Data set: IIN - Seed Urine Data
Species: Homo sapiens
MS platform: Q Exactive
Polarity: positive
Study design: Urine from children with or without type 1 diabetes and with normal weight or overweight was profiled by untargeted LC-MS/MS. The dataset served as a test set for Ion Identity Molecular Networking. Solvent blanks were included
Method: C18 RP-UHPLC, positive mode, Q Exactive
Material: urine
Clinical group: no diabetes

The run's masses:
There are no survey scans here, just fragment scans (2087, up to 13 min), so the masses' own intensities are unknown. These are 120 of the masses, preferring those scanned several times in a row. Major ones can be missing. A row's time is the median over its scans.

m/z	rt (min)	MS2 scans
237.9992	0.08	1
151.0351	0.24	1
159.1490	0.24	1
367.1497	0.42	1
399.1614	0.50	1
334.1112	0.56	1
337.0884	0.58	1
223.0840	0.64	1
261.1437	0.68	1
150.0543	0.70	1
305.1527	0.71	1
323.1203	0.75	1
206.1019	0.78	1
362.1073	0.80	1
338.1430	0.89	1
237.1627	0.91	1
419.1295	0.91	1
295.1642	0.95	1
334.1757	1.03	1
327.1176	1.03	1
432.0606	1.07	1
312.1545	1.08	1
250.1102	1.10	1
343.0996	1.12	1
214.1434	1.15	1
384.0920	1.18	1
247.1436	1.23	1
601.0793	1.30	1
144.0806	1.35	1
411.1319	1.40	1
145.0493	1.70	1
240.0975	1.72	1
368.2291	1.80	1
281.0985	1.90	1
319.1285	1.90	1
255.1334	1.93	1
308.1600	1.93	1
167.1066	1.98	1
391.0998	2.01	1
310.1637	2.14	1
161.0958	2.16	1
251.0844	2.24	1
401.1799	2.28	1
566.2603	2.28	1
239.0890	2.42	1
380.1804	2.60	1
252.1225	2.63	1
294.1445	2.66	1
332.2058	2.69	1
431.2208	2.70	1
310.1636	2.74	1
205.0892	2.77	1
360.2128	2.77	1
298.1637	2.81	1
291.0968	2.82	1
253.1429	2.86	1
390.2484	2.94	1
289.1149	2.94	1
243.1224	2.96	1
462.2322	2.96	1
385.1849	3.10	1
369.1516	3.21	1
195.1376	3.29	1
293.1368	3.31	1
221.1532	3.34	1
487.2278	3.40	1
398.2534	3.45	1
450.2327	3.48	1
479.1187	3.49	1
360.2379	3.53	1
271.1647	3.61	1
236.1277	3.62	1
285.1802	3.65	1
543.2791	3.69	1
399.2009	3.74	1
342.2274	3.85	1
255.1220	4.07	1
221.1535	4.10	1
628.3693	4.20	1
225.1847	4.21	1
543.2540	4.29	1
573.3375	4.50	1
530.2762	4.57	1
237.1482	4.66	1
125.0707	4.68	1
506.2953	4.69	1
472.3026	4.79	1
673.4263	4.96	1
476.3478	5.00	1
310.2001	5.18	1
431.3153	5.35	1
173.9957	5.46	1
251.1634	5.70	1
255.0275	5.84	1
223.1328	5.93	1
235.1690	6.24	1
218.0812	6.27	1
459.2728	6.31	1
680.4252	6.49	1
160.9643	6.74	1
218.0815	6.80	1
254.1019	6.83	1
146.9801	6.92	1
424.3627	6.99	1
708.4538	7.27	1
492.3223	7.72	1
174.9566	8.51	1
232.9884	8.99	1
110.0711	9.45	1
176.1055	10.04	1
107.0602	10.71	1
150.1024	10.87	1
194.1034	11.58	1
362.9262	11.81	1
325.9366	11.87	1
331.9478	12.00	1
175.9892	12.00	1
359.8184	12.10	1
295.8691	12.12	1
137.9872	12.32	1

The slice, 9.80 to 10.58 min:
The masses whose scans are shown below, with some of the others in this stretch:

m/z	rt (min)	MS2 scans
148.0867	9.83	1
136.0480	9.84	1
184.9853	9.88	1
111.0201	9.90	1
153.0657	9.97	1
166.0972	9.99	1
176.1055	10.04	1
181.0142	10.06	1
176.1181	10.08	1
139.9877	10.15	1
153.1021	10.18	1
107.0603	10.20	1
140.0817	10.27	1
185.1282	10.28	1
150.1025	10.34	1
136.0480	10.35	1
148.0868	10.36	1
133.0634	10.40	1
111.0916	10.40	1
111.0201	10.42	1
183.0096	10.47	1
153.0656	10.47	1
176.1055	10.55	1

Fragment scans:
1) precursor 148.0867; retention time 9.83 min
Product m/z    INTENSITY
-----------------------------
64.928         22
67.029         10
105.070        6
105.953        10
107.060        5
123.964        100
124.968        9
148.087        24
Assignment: Ion formula probably C8H10N3+. Much of the strong signal is not assigned to this ion.

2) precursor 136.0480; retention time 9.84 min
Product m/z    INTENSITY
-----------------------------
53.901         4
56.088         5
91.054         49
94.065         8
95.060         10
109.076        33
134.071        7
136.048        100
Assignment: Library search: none. No formula scored well.

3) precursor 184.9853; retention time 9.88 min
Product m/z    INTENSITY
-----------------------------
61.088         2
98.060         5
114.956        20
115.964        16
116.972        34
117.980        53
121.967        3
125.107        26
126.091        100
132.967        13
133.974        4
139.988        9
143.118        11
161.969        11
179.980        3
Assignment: Reads as inorganic or metal-containing ion. Estimated probability 0.80.

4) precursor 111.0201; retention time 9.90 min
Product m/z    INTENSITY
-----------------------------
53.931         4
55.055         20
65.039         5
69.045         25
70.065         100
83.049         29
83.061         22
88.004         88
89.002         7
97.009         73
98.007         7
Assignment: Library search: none. No formula scored well.

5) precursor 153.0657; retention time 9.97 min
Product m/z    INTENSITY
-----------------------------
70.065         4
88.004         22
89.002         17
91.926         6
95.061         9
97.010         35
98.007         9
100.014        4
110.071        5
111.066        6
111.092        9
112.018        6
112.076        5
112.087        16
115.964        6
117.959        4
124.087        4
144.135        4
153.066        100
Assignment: C7H9N2O2+; most likely C7H8N2O2 as [M+H]+. No structure assigned.

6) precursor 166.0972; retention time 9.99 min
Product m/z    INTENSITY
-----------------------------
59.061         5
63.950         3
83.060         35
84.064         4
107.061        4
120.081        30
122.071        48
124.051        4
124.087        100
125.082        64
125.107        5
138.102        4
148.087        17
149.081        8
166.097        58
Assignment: C8H12N3O+; most likely C8H11N3O as [M+H]+. No structure assigned. Estimated probability 0.86.
Assigned peaks: 59.061 C2H7N2+ | 83.060 C4H7N2+ loss of C4H5NO | 107.061 C6H7N2+ loss of C2H5NO | 122.071 C6H8N3+ loss of C2H4O | 124.087 C6H10N3+ loss of C2H2O | 138.102 C7H12N3+ loss of CO | 148.087 C8H10N3+ loss of H2O | 166.097 C8H12N3O+ (precursor)
Possible structures for C8H11N3O [M+H]+ (probability): N-[(2-methylpyrimidin-4-yl)methyl]acetamide, CC(=O)NCc1ccnc(C)n1 0.05 | CC(=O)Cc1cnc(C)nc1N (in silico) 0.05 | Cc1ncc(CCC=O)c(N)n1 (in silico) 0.03 | other 0.87

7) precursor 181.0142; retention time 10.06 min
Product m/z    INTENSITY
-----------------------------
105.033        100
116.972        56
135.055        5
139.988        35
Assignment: Reads as inorganic or metal-containing ion. Estimated probability 0.80.

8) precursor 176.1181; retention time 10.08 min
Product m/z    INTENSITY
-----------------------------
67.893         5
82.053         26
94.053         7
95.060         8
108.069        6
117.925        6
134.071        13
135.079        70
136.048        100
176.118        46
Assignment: Ion formula probably C10H14N3+. Estimated probability 0.83.
Assigned peaks: 95.060 C5H7N2+ loss of C5H7N | 134.071 C7H8N3+ loss of C3H6 | 135.079 C7H9N3+• | 176.118 C10H14N3+ (precursor)

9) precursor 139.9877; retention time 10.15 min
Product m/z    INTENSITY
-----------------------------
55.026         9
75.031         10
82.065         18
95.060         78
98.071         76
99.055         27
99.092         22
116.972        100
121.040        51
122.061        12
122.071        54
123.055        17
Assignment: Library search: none. No formula scored well.

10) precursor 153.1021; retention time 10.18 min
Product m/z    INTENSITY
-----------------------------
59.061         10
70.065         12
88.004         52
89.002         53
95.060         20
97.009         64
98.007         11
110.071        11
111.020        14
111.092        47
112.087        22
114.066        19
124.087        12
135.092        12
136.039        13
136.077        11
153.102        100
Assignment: Ion formula probably C8H13N2O+.

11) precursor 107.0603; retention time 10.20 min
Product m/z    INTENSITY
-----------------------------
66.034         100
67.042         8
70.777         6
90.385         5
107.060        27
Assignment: Ion formula C6H7N2+; adduct and structure open. Estimated probability 1.00.
Assigned peaks: 66.034 C4H4N+ loss of C2H3N | 107.060 C6H7N2+ (precursor)

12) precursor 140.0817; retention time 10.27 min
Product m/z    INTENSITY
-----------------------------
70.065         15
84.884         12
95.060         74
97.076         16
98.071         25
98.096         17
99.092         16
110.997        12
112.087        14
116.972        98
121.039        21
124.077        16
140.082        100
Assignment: C6H10N3O+; most likely C6H9N3O as [M+H]+. No structure assigned.

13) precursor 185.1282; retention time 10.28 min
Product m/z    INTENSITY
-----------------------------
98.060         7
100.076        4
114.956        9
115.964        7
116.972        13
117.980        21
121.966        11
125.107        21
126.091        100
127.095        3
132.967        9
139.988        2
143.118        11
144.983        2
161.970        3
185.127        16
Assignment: Tentatively N-[3-(2-oxopyrrolidin-1-yl)propyl]acetamide, CC(=O)NCCCN1CCCC1=O (C9H16N2O2, [M+H]+). Estimated probability 0.69.
Assigned peaks: 98.060 C5H8NO+ loss of C4H9NO | 125.107 C7H13N2+ loss of C2H4O2 | 126.091 C7H12NO+ loss of C2H5NO | 143.118 C7H15N2O+ loss of C2H2O | 185.127 C9H17N2O2+ (precursor)
Possible structures for C9H16N2O2 [M+H]+ (probability): N-[3-(2-oxopyrrolidin-1-yl)propyl]acetamide, CC(=O)NCCCN1CCCC1=O 0.69 | other 0.31

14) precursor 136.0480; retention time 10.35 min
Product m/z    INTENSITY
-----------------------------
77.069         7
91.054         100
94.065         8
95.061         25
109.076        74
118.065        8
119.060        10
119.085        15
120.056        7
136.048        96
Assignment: Ion formula C4H7N3NaO+; adduct and structure open. This ion alone may not settle the call.

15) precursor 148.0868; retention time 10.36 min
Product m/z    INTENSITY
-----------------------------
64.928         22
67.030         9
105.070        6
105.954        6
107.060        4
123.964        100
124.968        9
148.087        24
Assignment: Ion formula probably C8H10N3+. Much of the strong signal is not assigned to this ion.

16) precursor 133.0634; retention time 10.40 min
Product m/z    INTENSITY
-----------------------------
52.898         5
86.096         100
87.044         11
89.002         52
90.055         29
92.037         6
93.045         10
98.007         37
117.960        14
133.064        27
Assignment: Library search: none. No formula scored well. By mass alone: 93.045 C5H5N2+, 86.096 C5H12N+. Possible markers: 86.096 (leucine or isoleucine immonium).

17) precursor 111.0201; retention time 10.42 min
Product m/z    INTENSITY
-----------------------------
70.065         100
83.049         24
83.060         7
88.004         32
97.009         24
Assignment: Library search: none. No formula scored well.

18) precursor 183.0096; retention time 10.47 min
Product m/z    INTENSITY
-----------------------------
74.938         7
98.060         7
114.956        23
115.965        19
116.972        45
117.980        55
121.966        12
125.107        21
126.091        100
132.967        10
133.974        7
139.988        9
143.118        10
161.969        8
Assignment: Reads as inorganic or metal-containing ion. Estimated probability 0.80.

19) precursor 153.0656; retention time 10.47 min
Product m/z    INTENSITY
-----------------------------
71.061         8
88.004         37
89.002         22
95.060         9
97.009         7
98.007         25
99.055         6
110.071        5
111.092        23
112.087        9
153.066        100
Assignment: Ion formula C7H9N2O2+; adduct and structure open. This scan alone may not settle the call.

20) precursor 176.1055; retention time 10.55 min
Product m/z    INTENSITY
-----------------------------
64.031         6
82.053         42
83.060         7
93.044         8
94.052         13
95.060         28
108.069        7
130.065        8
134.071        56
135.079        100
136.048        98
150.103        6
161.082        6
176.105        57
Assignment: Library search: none. No formula scored well. By mass alone: 134.071 C7H8N3+, 130.065 C9H8N+.

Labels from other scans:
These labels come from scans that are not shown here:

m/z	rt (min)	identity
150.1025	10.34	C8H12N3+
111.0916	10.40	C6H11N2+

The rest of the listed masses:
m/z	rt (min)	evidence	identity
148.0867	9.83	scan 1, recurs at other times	tentatively C8H10N3+ (the spectrum may be mixed) (perhaps background, or a peak's tail)
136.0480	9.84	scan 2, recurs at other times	no label (perhaps background, or a peak's tail)
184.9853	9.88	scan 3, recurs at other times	probably an inorganic or metal-containing ion (perhaps background, or a peak's tail)
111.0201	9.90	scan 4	no label
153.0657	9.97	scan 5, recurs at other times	probably C7H8N2O2 [M+H]+ (perhaps background, or a peak's tail)
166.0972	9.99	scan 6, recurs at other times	probably C8H11N3O [M+H]+ (perhaps background, or a peak's tail)
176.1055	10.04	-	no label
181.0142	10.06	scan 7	probably an inorganic or metal-containing ion
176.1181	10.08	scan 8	tentatively C10H14N3+
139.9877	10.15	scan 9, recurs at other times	no label (perhaps background, or a peak's tail)
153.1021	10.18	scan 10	tentatively C8H13N2O+
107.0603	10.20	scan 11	C6H7N2+
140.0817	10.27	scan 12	probably C6H9N3O [M+H]+
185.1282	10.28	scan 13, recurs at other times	tentatively N-[3-(2-oxopyrrolidin-1-yl)propyl]acetamide, C9H16N2O2 [M+H]+ (perhaps background, or a peak's tail)
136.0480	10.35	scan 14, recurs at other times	probably C4H7N3NaO+ (perhaps background, or a peak's tail)
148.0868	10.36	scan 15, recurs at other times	tentatively C8H10N3+ (the spectrum may be mixed) (perhaps background, or a peak's tail)
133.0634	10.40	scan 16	no label
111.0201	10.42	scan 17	no label
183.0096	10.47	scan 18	probably an inorganic or metal-containing ion
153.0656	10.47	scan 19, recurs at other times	probably C7H9N2O2+ (perhaps background, or a peak's tail)
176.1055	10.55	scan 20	no label